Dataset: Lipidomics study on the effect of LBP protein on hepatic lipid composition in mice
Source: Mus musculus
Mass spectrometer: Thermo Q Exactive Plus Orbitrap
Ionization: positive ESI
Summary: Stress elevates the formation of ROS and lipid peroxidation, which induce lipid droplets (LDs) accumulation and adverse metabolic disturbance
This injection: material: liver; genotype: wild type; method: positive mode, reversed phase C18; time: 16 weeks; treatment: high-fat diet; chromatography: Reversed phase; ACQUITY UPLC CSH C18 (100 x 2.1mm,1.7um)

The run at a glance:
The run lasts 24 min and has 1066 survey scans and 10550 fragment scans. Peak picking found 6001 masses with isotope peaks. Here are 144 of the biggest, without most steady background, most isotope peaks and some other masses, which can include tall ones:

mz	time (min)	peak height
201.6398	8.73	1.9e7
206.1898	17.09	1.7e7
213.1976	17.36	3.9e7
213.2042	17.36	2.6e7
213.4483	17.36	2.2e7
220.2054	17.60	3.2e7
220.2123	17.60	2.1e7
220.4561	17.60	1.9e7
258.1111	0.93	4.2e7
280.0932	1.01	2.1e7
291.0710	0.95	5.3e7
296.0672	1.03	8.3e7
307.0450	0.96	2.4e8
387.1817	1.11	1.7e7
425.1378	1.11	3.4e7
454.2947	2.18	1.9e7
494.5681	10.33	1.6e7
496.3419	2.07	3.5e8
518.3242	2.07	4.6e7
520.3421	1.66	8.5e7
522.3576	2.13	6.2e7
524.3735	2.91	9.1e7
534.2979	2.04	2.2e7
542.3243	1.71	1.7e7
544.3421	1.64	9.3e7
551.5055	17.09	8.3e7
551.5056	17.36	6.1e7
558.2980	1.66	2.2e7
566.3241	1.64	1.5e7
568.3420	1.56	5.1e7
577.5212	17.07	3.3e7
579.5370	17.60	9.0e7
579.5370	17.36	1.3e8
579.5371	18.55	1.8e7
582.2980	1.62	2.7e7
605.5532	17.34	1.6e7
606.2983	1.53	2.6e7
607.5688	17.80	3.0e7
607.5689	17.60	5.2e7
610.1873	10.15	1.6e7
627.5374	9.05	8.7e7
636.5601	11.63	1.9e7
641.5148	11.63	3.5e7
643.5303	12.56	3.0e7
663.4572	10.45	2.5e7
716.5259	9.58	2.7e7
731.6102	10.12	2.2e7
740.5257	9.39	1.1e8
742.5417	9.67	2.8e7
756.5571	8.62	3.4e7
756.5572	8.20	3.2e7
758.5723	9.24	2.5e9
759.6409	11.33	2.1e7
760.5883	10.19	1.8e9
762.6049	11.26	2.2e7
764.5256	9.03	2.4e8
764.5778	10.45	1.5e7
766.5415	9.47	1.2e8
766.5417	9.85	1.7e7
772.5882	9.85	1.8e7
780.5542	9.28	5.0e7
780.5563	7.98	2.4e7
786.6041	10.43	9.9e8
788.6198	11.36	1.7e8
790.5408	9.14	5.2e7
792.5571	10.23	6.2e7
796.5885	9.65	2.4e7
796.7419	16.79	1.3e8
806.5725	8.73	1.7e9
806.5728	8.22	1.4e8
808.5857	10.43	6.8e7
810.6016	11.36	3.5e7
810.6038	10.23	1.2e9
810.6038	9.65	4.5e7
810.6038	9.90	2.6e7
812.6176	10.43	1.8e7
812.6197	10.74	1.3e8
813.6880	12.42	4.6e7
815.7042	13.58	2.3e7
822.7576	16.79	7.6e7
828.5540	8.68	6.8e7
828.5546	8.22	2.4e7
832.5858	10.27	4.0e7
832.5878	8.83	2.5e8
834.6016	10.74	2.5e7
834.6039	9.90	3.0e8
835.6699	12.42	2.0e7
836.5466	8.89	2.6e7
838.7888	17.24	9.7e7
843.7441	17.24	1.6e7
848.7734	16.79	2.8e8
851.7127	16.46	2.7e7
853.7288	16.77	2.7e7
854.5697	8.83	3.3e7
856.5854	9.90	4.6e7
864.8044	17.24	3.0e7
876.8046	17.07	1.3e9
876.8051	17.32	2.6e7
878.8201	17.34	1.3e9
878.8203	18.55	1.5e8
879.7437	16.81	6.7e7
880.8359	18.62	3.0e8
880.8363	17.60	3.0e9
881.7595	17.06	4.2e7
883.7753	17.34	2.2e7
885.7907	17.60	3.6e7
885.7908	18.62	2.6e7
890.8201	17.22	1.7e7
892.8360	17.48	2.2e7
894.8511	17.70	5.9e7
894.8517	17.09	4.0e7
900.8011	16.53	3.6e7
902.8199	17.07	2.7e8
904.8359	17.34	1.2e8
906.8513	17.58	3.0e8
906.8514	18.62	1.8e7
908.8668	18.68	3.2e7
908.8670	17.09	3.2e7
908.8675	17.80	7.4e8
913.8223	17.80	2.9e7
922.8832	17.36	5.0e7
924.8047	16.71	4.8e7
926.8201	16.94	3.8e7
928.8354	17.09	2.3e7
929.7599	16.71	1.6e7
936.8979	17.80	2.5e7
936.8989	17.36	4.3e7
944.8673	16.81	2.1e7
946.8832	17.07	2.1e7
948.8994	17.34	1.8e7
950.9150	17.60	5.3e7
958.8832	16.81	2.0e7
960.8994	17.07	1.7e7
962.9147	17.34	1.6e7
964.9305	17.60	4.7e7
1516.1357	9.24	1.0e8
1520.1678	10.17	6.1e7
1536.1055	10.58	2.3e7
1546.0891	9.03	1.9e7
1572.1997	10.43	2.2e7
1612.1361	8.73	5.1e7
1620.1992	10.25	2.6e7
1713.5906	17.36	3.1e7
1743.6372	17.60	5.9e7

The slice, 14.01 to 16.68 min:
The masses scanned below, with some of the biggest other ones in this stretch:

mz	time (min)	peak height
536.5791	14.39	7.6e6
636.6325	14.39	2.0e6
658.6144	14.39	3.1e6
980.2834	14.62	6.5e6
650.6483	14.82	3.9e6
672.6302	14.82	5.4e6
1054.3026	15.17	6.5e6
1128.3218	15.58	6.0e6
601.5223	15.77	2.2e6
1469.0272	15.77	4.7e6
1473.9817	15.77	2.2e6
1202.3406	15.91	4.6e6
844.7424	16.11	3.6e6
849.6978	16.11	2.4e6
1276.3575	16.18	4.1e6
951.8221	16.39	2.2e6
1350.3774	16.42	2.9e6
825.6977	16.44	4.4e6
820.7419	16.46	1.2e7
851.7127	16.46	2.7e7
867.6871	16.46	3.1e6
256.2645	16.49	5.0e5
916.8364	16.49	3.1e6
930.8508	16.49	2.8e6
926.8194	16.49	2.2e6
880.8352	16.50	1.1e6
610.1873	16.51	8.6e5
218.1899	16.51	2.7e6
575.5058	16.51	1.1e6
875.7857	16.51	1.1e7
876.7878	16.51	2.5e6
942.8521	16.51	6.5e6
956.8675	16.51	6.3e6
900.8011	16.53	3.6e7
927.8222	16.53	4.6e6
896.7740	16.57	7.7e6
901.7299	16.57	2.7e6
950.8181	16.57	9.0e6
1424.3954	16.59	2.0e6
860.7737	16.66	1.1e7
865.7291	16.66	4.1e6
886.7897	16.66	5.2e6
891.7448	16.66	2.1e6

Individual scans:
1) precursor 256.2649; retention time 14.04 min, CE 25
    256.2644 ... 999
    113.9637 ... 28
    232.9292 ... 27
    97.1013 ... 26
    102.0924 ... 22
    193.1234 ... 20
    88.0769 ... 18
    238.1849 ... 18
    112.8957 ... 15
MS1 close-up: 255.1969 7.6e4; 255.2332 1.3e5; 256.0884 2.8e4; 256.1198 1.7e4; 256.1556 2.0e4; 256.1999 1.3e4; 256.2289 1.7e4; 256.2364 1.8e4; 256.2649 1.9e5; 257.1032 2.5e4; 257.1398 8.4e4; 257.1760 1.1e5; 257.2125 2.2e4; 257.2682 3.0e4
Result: Best ion formula, uncertain: C16H34NO+.

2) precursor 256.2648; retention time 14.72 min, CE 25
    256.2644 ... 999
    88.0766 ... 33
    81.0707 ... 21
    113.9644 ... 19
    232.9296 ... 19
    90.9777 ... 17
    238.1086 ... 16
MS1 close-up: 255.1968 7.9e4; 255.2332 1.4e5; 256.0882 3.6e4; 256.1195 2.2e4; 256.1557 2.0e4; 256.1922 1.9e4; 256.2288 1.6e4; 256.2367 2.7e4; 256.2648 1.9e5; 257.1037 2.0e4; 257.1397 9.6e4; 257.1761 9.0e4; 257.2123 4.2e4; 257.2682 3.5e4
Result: The ion is C16H34NO+.

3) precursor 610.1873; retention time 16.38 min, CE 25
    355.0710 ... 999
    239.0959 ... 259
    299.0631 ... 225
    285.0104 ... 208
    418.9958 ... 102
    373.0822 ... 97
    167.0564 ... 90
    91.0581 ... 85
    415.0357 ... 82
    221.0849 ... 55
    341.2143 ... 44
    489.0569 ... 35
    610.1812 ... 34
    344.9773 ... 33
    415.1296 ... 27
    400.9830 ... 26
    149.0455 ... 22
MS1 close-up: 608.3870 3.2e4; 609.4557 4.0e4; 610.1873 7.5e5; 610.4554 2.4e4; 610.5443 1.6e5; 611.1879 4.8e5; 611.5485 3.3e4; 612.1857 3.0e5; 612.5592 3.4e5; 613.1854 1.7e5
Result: Reads as siloxane background ion. Estimated probability 0.95.

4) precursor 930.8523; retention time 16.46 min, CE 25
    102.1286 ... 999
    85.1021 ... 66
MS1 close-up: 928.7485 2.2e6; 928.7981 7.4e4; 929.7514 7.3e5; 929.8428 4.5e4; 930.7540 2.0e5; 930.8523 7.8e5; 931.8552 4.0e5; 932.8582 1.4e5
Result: The ion is C59H112NO6+. Estimated probability 0.91. Class: Glycerolipids.
Peak formulas, by exact mass:
85.1021 C6H13+

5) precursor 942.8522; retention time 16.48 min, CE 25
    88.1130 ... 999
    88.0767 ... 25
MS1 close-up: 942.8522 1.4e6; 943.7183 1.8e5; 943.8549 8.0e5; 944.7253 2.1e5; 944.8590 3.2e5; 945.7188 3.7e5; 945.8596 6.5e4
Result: Best ion formula, uncertain: C60H112NO6+. A better scan would help confirm this. Estimated probability 0.81.

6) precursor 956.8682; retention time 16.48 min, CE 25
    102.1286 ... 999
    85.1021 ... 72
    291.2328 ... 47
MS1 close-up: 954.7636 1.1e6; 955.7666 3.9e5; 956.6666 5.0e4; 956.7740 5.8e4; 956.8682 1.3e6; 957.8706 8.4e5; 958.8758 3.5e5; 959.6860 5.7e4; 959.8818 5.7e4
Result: Best ion formula, uncertain: C61H114NO6+. Estimated probability 0.87.
Peak formulas, by exact mass:
85.1021 C6H13+

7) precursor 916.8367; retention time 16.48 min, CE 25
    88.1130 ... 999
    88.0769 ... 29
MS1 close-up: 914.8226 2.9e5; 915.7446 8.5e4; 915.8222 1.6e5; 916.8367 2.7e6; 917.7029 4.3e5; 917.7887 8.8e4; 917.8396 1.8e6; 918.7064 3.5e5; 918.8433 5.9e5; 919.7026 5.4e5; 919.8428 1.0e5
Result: Best ion formula, uncertain: C58H110NO6+. Estimated probability 0.86. Class: Glycerolipids.

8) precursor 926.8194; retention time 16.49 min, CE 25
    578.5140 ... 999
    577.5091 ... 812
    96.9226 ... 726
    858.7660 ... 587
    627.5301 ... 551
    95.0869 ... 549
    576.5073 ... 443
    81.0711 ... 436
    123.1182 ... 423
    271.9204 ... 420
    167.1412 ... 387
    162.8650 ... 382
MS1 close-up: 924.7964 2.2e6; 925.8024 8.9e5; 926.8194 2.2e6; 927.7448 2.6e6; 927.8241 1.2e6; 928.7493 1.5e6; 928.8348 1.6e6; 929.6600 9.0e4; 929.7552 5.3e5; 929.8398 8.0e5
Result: Best ion formula, uncertain: C59H108NO6+.

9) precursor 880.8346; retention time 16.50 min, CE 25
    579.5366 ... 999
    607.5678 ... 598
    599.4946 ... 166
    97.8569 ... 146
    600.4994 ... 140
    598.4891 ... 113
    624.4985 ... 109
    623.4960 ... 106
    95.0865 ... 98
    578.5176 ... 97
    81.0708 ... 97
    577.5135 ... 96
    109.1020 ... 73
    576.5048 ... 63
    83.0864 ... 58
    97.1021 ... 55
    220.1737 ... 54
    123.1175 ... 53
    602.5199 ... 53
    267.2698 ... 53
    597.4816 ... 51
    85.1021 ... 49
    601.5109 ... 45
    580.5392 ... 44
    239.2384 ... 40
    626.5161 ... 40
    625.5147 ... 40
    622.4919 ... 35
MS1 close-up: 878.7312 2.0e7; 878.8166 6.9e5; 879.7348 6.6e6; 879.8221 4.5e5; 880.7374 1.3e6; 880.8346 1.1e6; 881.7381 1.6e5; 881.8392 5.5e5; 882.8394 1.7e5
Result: The ion is C55H110NO6+. The spectrum may be mixed.

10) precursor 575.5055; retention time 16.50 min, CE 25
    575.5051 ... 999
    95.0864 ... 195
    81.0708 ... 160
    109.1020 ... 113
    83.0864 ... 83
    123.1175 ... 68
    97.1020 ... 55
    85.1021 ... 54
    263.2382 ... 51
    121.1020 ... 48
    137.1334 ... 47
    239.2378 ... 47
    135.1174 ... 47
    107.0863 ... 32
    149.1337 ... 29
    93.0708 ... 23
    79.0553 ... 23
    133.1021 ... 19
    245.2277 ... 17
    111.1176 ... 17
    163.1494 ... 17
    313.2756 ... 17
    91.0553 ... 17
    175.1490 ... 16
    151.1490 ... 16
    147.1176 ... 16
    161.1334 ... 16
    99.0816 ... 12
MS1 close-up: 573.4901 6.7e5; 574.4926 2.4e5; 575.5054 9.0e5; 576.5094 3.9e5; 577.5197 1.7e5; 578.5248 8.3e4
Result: The ion is C37H67O4+. Estimated probability 1.00. Class: Glycerolipids.
Peak formulas, by exact mass:
79.0553 C6H7+
81.0708 C6H9+
83.0864 C6H11+
85.1021 C6H13+
91.0553 C7H7+
93.0708 C7H9+
95.0864 C7H11+
97.1020 C7H13+
99.0816 C6H11O+
107.0863 C8H11+
109.1020 C8H13+
111.1176 C8H15+
121.1020 C9H13+
123.1175 C9H15+
133.1021 C10H13+
135.1174 C10H15+
137.1334 C10H17+
147.1176 C11H15+
149.1337 C11H17+
151.1490 C11H19+
161.1334 C12H17+
163.1494 C12H19+
175.1490 C13H19+
245.2277 C18H29+
263.2382 C18H31O+
313.2756 C19H37O3+
575.5051 precursor

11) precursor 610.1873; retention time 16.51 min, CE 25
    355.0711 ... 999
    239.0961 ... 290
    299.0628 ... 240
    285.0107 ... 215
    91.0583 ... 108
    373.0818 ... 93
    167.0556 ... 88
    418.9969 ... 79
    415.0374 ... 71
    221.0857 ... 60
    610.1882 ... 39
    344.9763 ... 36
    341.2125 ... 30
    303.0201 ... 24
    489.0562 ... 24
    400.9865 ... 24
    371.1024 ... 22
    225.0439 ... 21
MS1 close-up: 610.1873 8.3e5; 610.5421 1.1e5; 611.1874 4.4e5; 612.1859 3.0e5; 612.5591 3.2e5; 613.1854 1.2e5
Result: Reads as siloxane background ion. Estimated probability 0.95.

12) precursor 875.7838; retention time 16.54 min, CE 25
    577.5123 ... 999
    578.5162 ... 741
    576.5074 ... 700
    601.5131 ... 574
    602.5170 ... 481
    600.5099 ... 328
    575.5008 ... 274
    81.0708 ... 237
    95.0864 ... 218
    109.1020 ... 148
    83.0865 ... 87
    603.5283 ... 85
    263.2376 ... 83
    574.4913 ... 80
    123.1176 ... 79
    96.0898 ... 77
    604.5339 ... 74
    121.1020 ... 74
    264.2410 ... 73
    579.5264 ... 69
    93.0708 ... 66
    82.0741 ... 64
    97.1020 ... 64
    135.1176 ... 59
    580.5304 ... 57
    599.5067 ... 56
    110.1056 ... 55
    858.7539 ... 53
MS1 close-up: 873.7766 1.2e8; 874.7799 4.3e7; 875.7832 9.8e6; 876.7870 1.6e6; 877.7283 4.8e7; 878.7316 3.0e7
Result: Best ion formula, uncertain: C54H103N2O6+. Estimated probability 0.55.
Peak formulas, by exact mass:
81.0708 C6H9+
83.0865 C6H11+
93.0708 C7H9+
95.0864 C7H11+
97.1020 C7H13+
109.1020 C8H13+
121.1020 C9H13+
123.1176 C9H15+
135.1176 C10H15+
577.5123 C36H67NO4+•
599.5067 C34H67N2O6+
601.5131 C38H67NO4+•
602.5170 C38H68NO4+
604.5339 C38H70NO4+
Possible structures for C54H99NO6 [M+NH4]+ (probability):
CCCCCC=CCC=CCCCCCCCC(=O)OC(COC(=O)CCCCCCCC=CCCCCCCCN)COC(=O)CCCCCCCCCCCCCCC (in silico): 0.07
CCCCCC=CCC=CCCCCCCCC(=O)OCC(COC(=O)CCCCCCCC=CCCCCCCCN)OC(=O)CCCCCCCCCCCCCCC (in silico): 0.04
other: 0.89

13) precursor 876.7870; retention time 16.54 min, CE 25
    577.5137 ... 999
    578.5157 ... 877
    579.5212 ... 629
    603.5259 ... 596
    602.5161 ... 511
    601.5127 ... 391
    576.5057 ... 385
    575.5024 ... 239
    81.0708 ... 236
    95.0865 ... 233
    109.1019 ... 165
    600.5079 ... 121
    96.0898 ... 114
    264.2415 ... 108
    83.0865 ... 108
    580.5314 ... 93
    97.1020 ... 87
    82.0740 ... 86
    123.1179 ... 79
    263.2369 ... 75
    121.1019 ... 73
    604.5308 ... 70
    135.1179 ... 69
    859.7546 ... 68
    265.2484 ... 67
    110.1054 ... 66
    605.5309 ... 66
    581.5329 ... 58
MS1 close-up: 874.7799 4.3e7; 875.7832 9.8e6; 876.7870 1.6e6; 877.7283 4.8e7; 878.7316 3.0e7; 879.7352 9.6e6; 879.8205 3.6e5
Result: By mass alone: 135.1179 C10H15+, 123.1179 C9H15+, 121.1019 C9H13+, 109.1019 C8H13+, 97.1020 C7H13+, 95.0865 C7H11+, 83.0865 C6H11+, 81.0708 C6H9+. Formula: undetermined. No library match.

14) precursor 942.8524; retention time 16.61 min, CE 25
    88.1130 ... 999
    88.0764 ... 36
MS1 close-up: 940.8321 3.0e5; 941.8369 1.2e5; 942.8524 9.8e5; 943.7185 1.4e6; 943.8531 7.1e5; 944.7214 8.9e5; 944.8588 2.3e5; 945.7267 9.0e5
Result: Best ion formula, uncertain: C60H112NO6+. Estimated probability 0.84.

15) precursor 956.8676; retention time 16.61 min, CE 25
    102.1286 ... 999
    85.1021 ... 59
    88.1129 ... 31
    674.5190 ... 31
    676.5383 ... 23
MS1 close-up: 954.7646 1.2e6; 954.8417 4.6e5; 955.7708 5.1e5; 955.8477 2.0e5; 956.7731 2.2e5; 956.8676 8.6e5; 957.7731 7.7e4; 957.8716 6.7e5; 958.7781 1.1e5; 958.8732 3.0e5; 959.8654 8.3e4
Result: Best ion formula, uncertain: C61H114NO6+. Estimated probability 0.88.
Peak formulas, by exact mass:
85.1021 C6H13+

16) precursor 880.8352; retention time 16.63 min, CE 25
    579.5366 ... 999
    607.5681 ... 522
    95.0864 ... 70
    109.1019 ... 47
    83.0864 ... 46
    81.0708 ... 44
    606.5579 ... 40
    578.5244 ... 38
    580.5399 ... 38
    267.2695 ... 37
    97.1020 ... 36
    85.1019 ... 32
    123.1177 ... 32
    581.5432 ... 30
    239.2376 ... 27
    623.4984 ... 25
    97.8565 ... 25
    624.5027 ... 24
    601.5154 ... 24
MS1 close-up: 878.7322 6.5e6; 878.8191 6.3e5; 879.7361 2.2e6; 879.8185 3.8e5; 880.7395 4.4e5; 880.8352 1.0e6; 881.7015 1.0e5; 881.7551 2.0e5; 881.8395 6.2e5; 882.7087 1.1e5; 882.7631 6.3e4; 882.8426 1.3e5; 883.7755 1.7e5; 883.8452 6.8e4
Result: Lipid: TG 52:0 (C55H106O6, [M+NH4]+).
Peak formulas, by exact mass:
81.0708 C6H9+
83.0864 C6H11+
95.0864 C7H11+
109.1019 C8H13+

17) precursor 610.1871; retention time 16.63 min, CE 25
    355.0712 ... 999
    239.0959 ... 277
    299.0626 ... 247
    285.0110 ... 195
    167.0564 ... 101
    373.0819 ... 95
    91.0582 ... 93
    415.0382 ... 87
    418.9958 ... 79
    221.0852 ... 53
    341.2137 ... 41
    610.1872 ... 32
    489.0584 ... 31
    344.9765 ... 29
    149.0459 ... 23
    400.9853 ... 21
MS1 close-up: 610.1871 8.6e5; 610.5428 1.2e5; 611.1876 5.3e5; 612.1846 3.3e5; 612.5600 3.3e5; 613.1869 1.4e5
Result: Reads as siloxane background ion. Estimated probability 0.95.

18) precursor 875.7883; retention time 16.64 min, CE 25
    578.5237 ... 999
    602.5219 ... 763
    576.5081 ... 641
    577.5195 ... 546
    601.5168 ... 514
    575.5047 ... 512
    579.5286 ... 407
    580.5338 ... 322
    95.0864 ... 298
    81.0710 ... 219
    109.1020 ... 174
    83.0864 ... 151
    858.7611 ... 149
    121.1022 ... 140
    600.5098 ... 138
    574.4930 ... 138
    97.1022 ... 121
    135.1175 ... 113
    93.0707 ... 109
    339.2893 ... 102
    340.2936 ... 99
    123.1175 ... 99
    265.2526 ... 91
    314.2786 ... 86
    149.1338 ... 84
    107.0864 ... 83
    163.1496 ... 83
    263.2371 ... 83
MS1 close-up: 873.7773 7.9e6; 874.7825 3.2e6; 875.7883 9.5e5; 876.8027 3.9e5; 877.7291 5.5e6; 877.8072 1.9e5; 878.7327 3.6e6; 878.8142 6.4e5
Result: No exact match. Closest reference: TG 50:3 ([M+NH4]+ 846.7545), shifted by +29.0265 (+CH3N). Ion C54H103N2O6+, neutral C54H99NO6. Treat the relationship as a lead only.
Peak formulas, by exact mass:
93.0707 C7H9+
95.0864 C7H11+
97.1022 C7H13+
107.0864 C8H11+
109.1020 C8H13+
121.1022 C9H13+
123.1175 C9H15+
135.1175 C10H15+
149.1338 C11H17+
163.1496 C12H19+
575.5047 C32H67N2O6+
577.5195 C32H69N2O6+
580.5338 C36H70NO4+

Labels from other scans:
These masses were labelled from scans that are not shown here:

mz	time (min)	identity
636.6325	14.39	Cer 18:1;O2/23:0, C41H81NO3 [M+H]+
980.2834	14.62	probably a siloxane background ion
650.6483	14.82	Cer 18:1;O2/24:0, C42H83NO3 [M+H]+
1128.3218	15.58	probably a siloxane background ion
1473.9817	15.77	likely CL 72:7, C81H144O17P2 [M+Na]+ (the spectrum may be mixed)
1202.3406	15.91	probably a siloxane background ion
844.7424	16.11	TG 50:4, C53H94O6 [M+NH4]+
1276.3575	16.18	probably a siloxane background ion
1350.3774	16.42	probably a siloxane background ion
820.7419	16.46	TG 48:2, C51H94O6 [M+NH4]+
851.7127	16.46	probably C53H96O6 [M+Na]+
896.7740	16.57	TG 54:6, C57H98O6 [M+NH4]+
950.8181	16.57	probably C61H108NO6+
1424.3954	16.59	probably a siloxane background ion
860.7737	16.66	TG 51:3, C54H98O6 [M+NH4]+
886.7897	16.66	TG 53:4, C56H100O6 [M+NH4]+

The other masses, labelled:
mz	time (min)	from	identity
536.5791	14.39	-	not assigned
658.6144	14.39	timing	probably [M+Na]+ of the molecule that gives 636.6325 (Cer 18:1;O2/23:0)
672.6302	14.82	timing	probably [M+Na]+ of the molecule that gives 650.6483 (Cer 18:1;O2/24:0)
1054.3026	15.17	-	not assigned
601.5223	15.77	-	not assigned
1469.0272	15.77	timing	probably [M+NH4]+ of the molecule that gives 1473.9817 (likely CL 72:7)
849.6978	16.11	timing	probably [M+Na]+ of the molecule that gives 844.7424 (TG 50:4)
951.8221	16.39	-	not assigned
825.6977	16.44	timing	probably [M+Na]+ of the molecule that gives 820.7419 (TG 48:2)
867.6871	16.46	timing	probably [M+K]+ of the molecule that gives 851.7127 (C53H96O6)
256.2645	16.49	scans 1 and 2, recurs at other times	tentatively C16H34NO+ (perhaps background, or a peak's tail)
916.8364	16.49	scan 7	tentatively C58H110NO6+
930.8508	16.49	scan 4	C59H112NO6+
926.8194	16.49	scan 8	tentatively C59H108NO6+
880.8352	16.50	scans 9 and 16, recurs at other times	TG 52:0, C55H106O6 [M+NH4]+ (perhaps background, or a peak's tail)
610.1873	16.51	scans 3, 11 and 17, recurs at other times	probably a siloxane background ion (perhaps background, or a peak's tail)
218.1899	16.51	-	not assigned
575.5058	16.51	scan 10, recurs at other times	C37H67O4+ (perhaps background, or a peak's tail)
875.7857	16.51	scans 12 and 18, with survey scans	probably an isotope peak of 872.7734, and not the ion that its scan alone suggests
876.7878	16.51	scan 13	not assigned
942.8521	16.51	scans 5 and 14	tentatively C60H112NO6+
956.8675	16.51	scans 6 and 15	tentatively C61H114NO6+
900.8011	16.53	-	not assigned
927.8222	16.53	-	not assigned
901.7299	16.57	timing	probably [M+Na]+ of the molecule that gives 896.7740 (TG 54:6)
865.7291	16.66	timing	probably [M+Na]+ of the molecule that gives 860.7737 (TG 51:3)
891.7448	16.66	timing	probably [M+Na]+ of the molecule that gives 886.7897 (TG 53:4)

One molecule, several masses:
- At 14.39 min, 2 masses probably come from one molecule, Cer 18:1;O2/23:0 (C41H81NO3): 636.6325 [M+H]+ and 658.6144 [M+Na]+.
- At 14.82 min, 2 masses probably come from one molecule, Cer 18:1;O2/24:0 (C42H83NO3): 650.6483 [M+H]+ and 672.6302 [M+Na]+.
- At 15.77 min, 2 masses probably come from one molecule, likely CL 72:7 (C81H144O17P2): 1473.9817 [M+Na]+ and 1469.0272 [M+NH4]+.
- At 16.11 min, 2 masses probably come from one molecule, TG 50:4 (C53H94O6): 844.7424 [M+NH4]+ and 849.6978 [M+Na]+.
- At 16.46 min, 2 masses probably come from one molecule, TG 48:2 (C51H94O6): 820.7419 [M+NH4]+ and 825.6977 [M+Na]+.
- At 16.46 min, 2 masses probably come from one molecule, C53H96O6: 851.7127 [M+Na]+ and 867.6871 [M+K]+.
- At 16.57 min, 2 masses probably come from one molecule, TG 54:6 (C57H98O6): 896.7740 [M+NH4]+ and 901.7299 [M+Na]+.
- At 16.66 min, 2 masses probably come from one molecule, TG 51:3 (C54H98O6): 860.7737 [M+NH4]+ and 865.7291 [M+Na]+.
- At 16.66 min, 2 masses probably come from one molecule, TG 53:4 (C56H100O6): 886.7897 [M+NH4]+ and 891.7448 [M+Na]+.